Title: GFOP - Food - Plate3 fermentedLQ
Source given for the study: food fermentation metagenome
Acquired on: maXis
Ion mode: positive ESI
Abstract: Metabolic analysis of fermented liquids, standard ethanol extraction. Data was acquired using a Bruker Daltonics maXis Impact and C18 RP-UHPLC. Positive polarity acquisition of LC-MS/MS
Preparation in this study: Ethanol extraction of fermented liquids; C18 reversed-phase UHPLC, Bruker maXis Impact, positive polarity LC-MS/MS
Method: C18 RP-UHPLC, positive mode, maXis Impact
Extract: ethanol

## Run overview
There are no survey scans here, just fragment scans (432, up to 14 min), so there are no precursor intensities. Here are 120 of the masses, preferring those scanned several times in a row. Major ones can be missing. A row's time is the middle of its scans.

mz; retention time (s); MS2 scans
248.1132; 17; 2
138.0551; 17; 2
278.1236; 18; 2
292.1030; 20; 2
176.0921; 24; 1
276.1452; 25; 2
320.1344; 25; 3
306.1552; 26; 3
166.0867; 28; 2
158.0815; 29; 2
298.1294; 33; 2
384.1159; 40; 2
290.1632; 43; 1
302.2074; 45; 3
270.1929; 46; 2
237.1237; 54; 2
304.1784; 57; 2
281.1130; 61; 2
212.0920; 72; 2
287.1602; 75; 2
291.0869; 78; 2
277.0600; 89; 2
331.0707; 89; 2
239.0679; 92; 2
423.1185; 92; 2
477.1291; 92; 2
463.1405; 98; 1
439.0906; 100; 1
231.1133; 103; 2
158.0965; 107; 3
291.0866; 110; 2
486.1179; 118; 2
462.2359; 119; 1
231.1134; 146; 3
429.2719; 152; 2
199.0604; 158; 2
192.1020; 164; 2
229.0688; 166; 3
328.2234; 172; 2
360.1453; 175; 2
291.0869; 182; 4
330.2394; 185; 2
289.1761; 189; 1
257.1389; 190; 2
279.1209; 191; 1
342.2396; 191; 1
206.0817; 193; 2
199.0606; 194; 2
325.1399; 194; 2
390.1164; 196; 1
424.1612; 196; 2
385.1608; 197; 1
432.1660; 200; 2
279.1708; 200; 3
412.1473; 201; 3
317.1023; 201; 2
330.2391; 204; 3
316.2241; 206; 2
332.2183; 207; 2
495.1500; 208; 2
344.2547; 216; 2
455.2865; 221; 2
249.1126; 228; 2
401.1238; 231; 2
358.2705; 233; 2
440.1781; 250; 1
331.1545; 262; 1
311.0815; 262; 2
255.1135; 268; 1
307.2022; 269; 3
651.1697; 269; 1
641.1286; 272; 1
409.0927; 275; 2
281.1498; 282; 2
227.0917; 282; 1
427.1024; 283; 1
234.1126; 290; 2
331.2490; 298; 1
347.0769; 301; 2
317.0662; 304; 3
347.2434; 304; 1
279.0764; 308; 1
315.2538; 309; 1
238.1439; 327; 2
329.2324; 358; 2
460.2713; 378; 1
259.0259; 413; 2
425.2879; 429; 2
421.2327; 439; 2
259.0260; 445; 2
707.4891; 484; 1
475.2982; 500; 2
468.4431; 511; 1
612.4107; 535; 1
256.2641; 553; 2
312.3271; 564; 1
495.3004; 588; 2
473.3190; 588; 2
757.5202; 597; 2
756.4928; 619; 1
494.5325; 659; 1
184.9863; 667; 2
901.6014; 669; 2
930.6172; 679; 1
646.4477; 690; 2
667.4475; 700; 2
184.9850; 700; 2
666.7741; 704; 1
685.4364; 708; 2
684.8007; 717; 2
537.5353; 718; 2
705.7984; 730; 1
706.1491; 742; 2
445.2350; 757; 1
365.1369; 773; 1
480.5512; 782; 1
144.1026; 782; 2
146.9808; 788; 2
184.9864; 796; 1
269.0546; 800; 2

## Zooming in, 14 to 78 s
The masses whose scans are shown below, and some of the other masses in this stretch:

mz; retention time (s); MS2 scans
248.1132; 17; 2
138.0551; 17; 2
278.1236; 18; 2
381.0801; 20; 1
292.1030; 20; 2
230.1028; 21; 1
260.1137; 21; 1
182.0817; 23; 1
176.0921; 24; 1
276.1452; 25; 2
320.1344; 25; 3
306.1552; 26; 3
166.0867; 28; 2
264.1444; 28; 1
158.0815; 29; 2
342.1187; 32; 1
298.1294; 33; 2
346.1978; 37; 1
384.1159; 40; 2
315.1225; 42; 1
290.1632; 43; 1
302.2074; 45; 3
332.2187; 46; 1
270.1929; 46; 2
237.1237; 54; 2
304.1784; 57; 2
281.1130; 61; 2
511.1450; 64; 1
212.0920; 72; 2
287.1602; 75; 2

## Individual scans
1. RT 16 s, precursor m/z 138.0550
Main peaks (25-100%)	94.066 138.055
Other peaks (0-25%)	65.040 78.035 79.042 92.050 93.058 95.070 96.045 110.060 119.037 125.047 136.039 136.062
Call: Composition C7H8NO2+; not identified further.
Peak assignments:
- 92.050 C6H6N+ (CH2O2 lost)
- 93.058 C6H7N+•
- 94.066 C6H8N+ (CO2 lost)
- 96.045 C5H6NO+ (C2H2O lost)
- 110.060 C6H8NO+ (CO lost)
- 138.055 C7H8NO2+ (precursor)

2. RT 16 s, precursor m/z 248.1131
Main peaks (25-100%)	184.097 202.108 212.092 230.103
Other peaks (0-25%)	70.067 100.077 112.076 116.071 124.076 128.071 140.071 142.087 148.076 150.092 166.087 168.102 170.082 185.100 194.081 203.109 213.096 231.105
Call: Composition C10H18NO6+; not identified further.
Peak assignments:
- 100.077 C5H10NO+
- 112.076 C6H10NO+
- 116.071 C5H10NO2+
- 124.076 C7H10NO+
- 128.071 C6H10NO2+
- 140.071 C7H10NO2+
- 142.087 C7H12NO2+
- 148.076 C9H10NO+
- 150.092 C9H12NO+
- 166.087 C9H12NO2+
- 168.102 C9H14NO2+ (CH4O4 lost)
- 170.082 C8H12NO3+ (C2H6O3 lost)
- 184.097 C9H14NO3+ (CH2O2 + H2O lost)
- 194.081 C10H12NO3+ (3 H2O lost)
- 202.108 C9H16NO4+ (CH2O2 lost)
- 212.092 C10H14NO4+ (2 H2O lost)
- 230.103 C10H16NO5+ (H2O lost)

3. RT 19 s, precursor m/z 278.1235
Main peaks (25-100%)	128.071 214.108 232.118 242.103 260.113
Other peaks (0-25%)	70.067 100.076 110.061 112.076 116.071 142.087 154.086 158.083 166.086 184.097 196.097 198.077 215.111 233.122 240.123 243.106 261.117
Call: Ion C11H20NO7+, likely [M+H]+ of C11H19NO7; structure open.
Peak assignments:
- 100.076 C5H10NO+
- 110.061 C6H8NO+
- 112.076 C6H10NO+
- 116.071 C5H10NO2+
- 128.071 C6H10NO2+
- 142.087 C7H12NO2+
- 158.083 C7H12NO3+
- 166.086 C9H12NO2+
- 184.097 C9H14NO3+ (C2H6O4 lost)
- 196.097 C10H14NO3+
- 198.077 C9H12NO4+
- 214.108 C10H16NO4+ (CH2O2 + H2O lost)
- 232.118 C10H18NO5+ (CH2O2 lost)
- 242.103 C11H16NO5+ (2 H2O lost)
- 260.113 C11H18NO6+ (H2O lost)
Structure candidates for C11H19NO7 [M+H]+, most likely first:
- 0.25 O=C(CN1CCCC1C(=O)O)C(O)C(O)C(O)CO
- 0.12 O=C(O)C1CCCN1CC1(O)OCC(O)C(O)C1O
- 0.07 N-(1-Deoxy-1-fructosyl)proline, O=C(O)C1CCCN1CC1(O)OC(CO)C(O)C1O
- 0.05 O=C(O)C1CCCN1C1C(O)OC(CO)C(O)C1O
- 0.51 other

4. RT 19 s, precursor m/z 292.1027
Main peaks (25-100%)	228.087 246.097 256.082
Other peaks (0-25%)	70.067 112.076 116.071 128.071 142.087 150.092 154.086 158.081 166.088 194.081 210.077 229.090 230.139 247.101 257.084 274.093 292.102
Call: Composition C11H18NO8+; not identified further.
Peak assignments:
- 112.076 C6H10NO+
- 116.071 C5H10NO2+
- 128.071 C6H10NO2+
- 142.087 C7H12NO2+
- 150.092 C9H12NO+
- 154.086 C8H12NO2+
- 158.081 C7H12NO3+
- 166.088 C9H12NO2+
- 194.081 C10H12NO3+
- 210.077 C10H12NO4+
- 228.087 C10H14NO5+ (CH2O2 + H2O lost)
- 246.097 C10H16NO6+ (CH2O2 lost)
- 256.082 C11H14NO6+ (2 H2O lost)
- 274.093 C11H16NO7+ (H2O lost)
- 292.102 C11H18NO8+ (precursor)

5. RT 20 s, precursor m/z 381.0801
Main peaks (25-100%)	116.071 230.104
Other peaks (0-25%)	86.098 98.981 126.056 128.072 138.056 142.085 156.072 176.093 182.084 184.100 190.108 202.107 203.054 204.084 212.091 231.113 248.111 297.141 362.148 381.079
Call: Fragments with one fitting formula: 126.056 C6H8NO2+, 116.071 C5H10NO2+.

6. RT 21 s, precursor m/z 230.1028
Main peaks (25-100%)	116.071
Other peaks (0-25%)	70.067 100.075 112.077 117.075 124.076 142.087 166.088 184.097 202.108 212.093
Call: Composition C10H16NO5+; not identified further.
Peak assignments:
- 100.075 C5H10NO+
- 112.077 C6H10NO+
- 116.071 C5H10NO2+
- 124.076 C7H10NO+
- 142.087 C7H12NO2+ (C3H4O3 lost)
- 166.088 C9H12NO2+ (CH2O2 + H2O lost)
- 184.097 C9H14NO3+ (CH2O2 lost)
- 202.108 C9H16NO4+ (CO lost)
- 212.093 C10H14NO4+ (H2O lost)

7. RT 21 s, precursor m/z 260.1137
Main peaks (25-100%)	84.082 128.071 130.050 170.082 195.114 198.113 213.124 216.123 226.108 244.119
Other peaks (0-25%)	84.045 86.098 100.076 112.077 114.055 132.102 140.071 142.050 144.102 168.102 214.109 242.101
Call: Appears at about the same time as scan 3, and together they fit one molecule, C11H19NO7, as [M+H]+ there and [M+H-H2O]+ here. That would make the ion C11H18NO6+.
Peak assignments:
- 84.045 C4H6NO+
- 84.082 C5H10N+
- 100.076 C5H10NO+
- 112.077 C6H10NO+
- 114.055 C5H8NO2+
- 128.071 C6H10NO2+
- 130.050 C5H8NO3+
- 132.102 C6H14NO2+
- 140.071 C7H10NO2+
- 142.050 C6H8NO3+
- 144.102 C7H14NO2+
- 168.102 C9H14NO2+ (C2H4O4 lost)
- 170.082 C8H12NO3+ (C3H6O3 lost)
- 198.113 C10H16NO3+ (CH2O3 lost)
- 214.109 C10H16NO4+ (CH2O2 lost)
- 216.123 C10H18NO4+ (CO2 lost)

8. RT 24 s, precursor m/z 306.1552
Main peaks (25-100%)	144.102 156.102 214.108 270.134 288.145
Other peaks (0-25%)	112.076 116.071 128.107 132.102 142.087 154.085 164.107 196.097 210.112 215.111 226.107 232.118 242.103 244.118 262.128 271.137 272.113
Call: Ion C13H24NO7+, likely [M+H]+ of C13H23NO7; structure open. Likely class: Carboxylic acids and derivatives.
Peak assignments:
- 112.076 C6H10NO+
- 116.071 C5H10NO2+
- 128.107 C7H14NO+
- 132.102 C6H14NO2+
- 142.087 C7H12NO2+
- 144.102 C7H14NO2+
- 156.102 C8H14NO2+
- 164.107 C10H14NO+
- 196.097 C10H14NO3+
- 210.112 C11H16NO3+
- 214.108 C10H16NO4+ (C3H8O3 lost)
- 226.107 C11H16NO4+
- 232.118 C10H18NO5+ (C3H6O2 lost)
- 242.103 C11H16NO5+
- 244.118 C11H18NO5+ (C2H6O2 lost)
- 270.134 C13H20NO5+ (2 H2O lost)
- 272.113 C12H18NO6+
- 288.145 C13H22NO6+ (H2O lost)
Structure candidates for C13H23NO7 [M+H]+, most likely first:
- 0.15 CCOC(=O)C1CCCN1CC(=O)C(O)C(O)C(O)CO (in silico)
- 0.03 CCOC(=O)C1CCCN1CC1(O)OC(CO)C(O)C1O (in silico)
- 0.03 CCOC(=O)C1CCCN1CC1(O)OCC(O)C(O)C1O (in silico)
- 0.79 other

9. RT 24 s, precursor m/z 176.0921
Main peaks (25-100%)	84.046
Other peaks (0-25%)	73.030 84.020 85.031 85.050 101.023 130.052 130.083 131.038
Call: Composition C7H14NO4+; not identified further. Another ion of the same compound would help confirm this. Some main peaks are unassigned, so the spectrum may be mixed.

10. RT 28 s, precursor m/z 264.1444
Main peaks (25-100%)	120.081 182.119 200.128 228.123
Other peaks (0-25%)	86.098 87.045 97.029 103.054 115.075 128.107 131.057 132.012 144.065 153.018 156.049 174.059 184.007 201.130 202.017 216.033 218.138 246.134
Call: Ion C11H22NO6+, likely [M+H]+ of C11H21NO6; structure open.
Peak assignments:
- 97.029 C5H5O2+
- 103.054 C8H7+
- 115.075 C6H11O2+
- 120.081 C8H10N+
- 128.107 C7H14NO+
- 182.119 C10H16NO2+
- 200.128 C10H18NO3+ (CH2O2 + H2O lost)
- 228.123 C11H18NO4+ (2 H2O lost)
- 246.134 C11H20NO5+ (H2O lost)
Structure candidates for C11H21NO6 [M+H]+, most likely first:
- 0.07 CC(C)CC(NCC(=O)C(O)C(O)CO)C(=O)O
- 0.05 CC(C)CC(NC(C=O)C(O)C(O)CO)C(=O)O (in silico)
- 0.88 other

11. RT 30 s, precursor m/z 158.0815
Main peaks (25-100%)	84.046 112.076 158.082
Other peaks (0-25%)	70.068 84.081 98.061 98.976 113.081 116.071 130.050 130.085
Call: Ion formula probably C7H12NO3+. This spectrum alone may not be enough to confirm it.

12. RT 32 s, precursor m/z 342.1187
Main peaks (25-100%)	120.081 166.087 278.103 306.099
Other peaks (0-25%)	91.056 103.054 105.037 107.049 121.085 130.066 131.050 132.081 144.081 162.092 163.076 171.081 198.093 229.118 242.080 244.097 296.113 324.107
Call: Ion C15H20NO8+, likely [M+H]+ of C15H19NO8; structure open. Likely class: Carboxylic acids and derivatives.
Peak assignments:
- 91.056 C7H7+
- 103.054 C8H7+
- 107.049 C7H7O+
- 120.081 C8H10N+
- 130.066 C9H8N+
- 131.050 C9H7O+
- 132.081 C9H10N+
- 144.081 C10H10N+
- 162.092 C10H12NO+
- 163.076 C10H11O2+
- 166.087 C9H12NO2+
- 171.081 C12H11O+
- 198.093 C13H12NO+
- 244.097 C14H14NO3+
- 278.103 C14H16NO5+ (CH2O2 + H2O lost)
- 296.113 C14H18NO6+ (CH2O2 lost)
- 306.099 C15H16NO6+ (2 H2O lost)
Structure candidates for C15H19NO8 [M+H]+, most likely first:
- 0.13 O=C(O)C(Cc1ccccc1)NCC(=O)C(O)C(O)C(O)C(=O)O
- 0.11 O=C(O)C(Cc1ccccc1)NC(=O)C1OC(O)C(O)C(O)C1O (in silico)
- 0.76 other

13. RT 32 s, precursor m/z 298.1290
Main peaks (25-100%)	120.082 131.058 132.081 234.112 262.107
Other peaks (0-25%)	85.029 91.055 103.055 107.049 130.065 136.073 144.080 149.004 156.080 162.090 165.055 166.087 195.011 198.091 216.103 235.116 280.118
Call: Ion C14H20NO6+, likely [M+H]+ of C14H19NO6; structure open.
Peak assignments:
- 85.029 C4H5O2+
- 91.055 C7H7+
- 103.055 C8H7+
- 107.049 C7H7O+
- 120.082 C8H10N+
- 130.065 C9H8N+
- 132.081 C9H10N+
- 165.055 C9H9O3+
- 166.087 C9H12NO2+
- 216.103 C13H14NO2+
- 234.112 C13H16NO3+ (CH2O2 + H2O lost)
- 262.107 C14H16NO4+ (2 H2O lost)
- 280.118 C14H18NO5+ (H2O lost)
Structure candidates for C14H19NO6 [M+H]+, most likely first:
- 0.28 O=C(O)C(Cc1ccccc1)NCC1(O)OCC(O)C1O
- 0.05 O=CC(NC(Cc1ccccc1)C(=O)O)C(O)C(O)CO (in silico)
- 0.03 O=C(O)C(Cc1ccccc1)N=CC(O)C(O)C(O)CO (in silico)
- 0.64 other

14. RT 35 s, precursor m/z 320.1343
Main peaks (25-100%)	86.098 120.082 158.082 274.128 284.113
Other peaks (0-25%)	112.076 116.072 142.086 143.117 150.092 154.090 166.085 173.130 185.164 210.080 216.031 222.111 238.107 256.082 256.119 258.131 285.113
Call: Losses from the precursor: 2 H2O to 284.113, C6H10O5 to 158.082. Fragments with one fitting formula: 158.082 C7H12NO3+, 150.092 C9H12NO+, 112.076 C6H10NO+.

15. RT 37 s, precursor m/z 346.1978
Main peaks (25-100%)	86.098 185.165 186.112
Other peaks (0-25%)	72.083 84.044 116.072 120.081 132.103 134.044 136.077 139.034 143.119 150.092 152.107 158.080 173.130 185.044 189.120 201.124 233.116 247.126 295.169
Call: [M+H]+ of C15H27N3O6; a weak lead is Leu-Asp-Val, CC(C)CC(N)C(=O)NC(CC(=O)O)C(=O)NC(C(=O)O)C(C)C or something close to it.
Peak assignments:
- 84.044 C4H6NO+
- 86.098 C5H12N+
- 120.081 C8H10N+
- 132.103 C6H14NO2+
- 143.119 C7H15N2O+
- 150.092 C9H12NO+
- 152.107 C9H14NO+
- 185.044 C6H7N3O4+•
- 185.165 C10H21N2O+
- 186.112 C9H16NO3+
- 201.124 C9H17N2O3+
- 233.116 C12H15N3O2+•

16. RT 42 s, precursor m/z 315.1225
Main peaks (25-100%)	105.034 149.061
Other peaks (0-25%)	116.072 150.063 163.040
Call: Ion C18H19O5+, likely [M+H]+ of C18H18O5; structure open. This scan alone may not settle the call.
Peak assignments:
- 105.034 C7H5O+
- 149.061 C9H9O2+
- 163.040 C9H7O3+
Structure candidates for C18H18O5 [M+H]+, most likely first:
- 0.20 Diethylene glycol dibenzoate, O=C(OCCOCCOC(=O)c1ccccc1)c1ccccc1
- 0.03 CCOc1cc(C(=O)C=Cc2ccc(O)c(O)c2)ccc1OC
- 0.77 other

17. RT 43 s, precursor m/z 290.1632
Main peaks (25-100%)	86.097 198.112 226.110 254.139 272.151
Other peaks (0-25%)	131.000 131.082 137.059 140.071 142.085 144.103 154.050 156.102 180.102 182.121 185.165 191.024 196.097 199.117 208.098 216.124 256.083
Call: Fragments with one fitting formula: 156.102 C8H14NO2+, 140.071 C7H10NO2+, 131.082 C5H11N2O2+, 86.097 C5H12N+. Possible markers: 86.097 (leucine or isoleucine immonium).

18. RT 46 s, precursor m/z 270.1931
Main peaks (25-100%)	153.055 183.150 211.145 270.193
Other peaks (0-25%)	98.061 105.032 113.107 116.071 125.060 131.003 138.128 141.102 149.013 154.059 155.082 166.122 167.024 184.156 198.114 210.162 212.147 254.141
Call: [M+H]+ of C12H23N5O2; a weak lead is cyclo(L-Leu-Arg), CC(C)CC1NC(=O)C(CCCNC(=N)N)NC1=O or something close to it. Likely class: Carboxylic acids and derivatives.
Peak assignments:
- 98.061 C5H8NO+
- 113.107 C6H13N2+
- 116.071 C5H10NO2+
- 125.060 C7H9O2+
- 138.128 C9H16N+
- 141.102 C7H13N2O+
- 155.082 C7H11N2O2+
- 166.122 C8H14N4+•
- 183.150 C10H19N2O+ (C2H5N3O lost)
- 211.145 C11H19N2O2+ (CH5N3 lost)
- 270.193 C12H24N5O2+ (precursor)

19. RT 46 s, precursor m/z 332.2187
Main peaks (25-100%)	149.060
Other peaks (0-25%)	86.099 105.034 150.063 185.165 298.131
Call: Ion formula probably C15H30N3O5+. This scan alone may not settle the call.
Peak assignments:
- 105.034 C7H5O+
- 149.060 C9H9O2+
- 185.165 C10H21N2O+

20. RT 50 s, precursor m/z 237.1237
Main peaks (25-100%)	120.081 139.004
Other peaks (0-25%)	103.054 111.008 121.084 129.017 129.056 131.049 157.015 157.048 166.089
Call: Ion C12H17N2O3+, likely [M+H]+ of C12H16N2O3; structure open.
Peak assignments:
- 103.054 C8H7+
- 111.008 C5H3O3+
- 120.081 C8H10N+
- 129.056 C6H9O3+
- 131.049 C9H7O+
Structure candidates for C12H16N2O3 [M+H]+, most likely first:
- 0.30 beta-Ala-Phe, NCCC(=O)NC(Cc1ccccc1)C(=O)O
- 0.29 Ala-phe, CC(N)C(=O)NC(Cc1ccccc1)C(=O)O
- 0.04 2-(ethylcarbamoylamino)-3-phenylpropanoic acid, CCNC(=O)NC(Cc1ccccc1)C(=O)O
- 0.37 other

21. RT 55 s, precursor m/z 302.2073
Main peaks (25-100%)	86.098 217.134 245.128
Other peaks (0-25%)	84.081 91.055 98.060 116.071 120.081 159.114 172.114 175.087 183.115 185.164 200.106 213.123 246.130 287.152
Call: Ion formula probably C14H28N3O4+.

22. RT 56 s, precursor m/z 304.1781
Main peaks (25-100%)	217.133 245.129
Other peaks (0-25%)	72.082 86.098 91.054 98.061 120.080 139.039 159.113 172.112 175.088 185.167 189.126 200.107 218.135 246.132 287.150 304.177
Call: Likely N=C(N)NCCCC1NC(=O)C(Cc2ccccc2)NC1=O or a close isomer (C15H21N5O2, [M+H]+). Likely class: Carboxylic acids and derivatives.
Peak assignments:
- 72.082 C4H10N+
- 91.054 C7H7+
- 98.061 C5H8NO+
- 120.080 C8H10N+
- 159.113 C7H15N2O2+
- 172.112 C12H14N+
- 200.107 C11H12N4+•
- 217.133 C11H15N5+•
- 245.129 C14H17N2O2+ (CH5N3 lost)
- 287.150 C15H19N4O2+ (NH3 lost)
- 304.177 C15H22N5O2+ (precursor)

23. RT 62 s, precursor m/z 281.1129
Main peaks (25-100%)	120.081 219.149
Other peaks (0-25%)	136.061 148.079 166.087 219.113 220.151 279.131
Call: Ion formula probably C13H17N2O5+. This scan alone may not settle the call. Some main peaks are unassigned, so the spectrum may be mixed.

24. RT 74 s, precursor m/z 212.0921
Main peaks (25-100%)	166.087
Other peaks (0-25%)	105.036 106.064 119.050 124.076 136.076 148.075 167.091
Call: Ion C10H14NO4+, likely [M+H]+ of C10H13NO4; structure open.
Peak assignments:
- 119.050 C8H7O+ (C2H7NO3 lost)
- 124.076 C7H10NO+ (C3H4O3 lost)
- 136.076 C8H10NO+ (C2H4O3 lost)
- 166.087 C9H12NO2+ (CH2O2 lost)

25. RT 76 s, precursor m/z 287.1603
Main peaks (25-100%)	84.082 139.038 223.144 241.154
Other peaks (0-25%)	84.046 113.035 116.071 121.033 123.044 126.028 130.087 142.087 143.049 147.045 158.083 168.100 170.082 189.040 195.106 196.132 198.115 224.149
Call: Losses from the precursor: CH2O2 to 241.154, CH2O2 + H2O to 223.144. Fragments with one fitting formula: 170.082 C8H12NO3+, 142.087 C7H12NO2+, 130.087 C6H12NO2+, 116.071 C5H10NO2+, 113.035 C4H5N2O2+.

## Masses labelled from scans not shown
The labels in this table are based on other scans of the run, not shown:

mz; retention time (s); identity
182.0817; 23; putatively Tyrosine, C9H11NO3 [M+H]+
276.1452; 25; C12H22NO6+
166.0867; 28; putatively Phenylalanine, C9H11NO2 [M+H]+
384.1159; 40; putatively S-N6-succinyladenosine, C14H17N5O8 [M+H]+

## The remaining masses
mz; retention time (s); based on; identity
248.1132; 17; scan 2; C10H18NO6+
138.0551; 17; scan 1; C7H8NO2+
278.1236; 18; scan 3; probably C11H19NO7 [M+H]+
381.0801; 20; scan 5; unknown
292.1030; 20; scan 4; C11H18NO8+
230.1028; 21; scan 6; C10H16NO5+
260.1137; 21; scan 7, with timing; probably [M+H-H2O]+ of the molecule that gives 278.1236 (C11H19NO7)
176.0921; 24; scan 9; probably C7H14NO4+ (the spectrum may be mixed)
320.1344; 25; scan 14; unknown
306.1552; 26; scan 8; probably C13H23NO7 [M+H]+
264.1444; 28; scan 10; probably C11H21NO6 [M+H]+
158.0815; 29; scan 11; tentatively C7H12NO3+
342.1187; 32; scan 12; probably C15H19NO8 [M+H]+
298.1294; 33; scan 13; probably C14H19NO6 [M+H]+
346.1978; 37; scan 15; tentatively Leu-Asp-Val or an isomer, C15H27N3O6 [M+H]+
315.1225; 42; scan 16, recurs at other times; probably C18H18O5 [M+H]+ (perhaps background, or a peak's tail)
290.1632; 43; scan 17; unknown
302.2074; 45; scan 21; tentatively C14H28N3O4+
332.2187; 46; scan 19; tentatively C15H30N3O5+
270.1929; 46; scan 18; tentatively cyclo(L-Leu-Arg) or an isomer, C12H23N5O2 [M+H]+
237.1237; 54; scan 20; probably C12H16N2O3 [M+H]+
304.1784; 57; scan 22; likely N=C(N)NCCCC1NC(=O)C(Cc2ccccc2)NC1=O or an isomer, C15H21N5O2 [M+H]+
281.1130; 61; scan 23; tentatively C13H17N2O5+ (the spectrum may be mixed)
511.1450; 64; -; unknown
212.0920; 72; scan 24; probably C10H13NO4 [M+H]+
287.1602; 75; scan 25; unknown

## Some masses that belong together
- At 18 s, 2 masses probably come from one molecule, C11H19NO7: 278.1236 [M+H]+ and 260.1137 [M+H-H2O]+.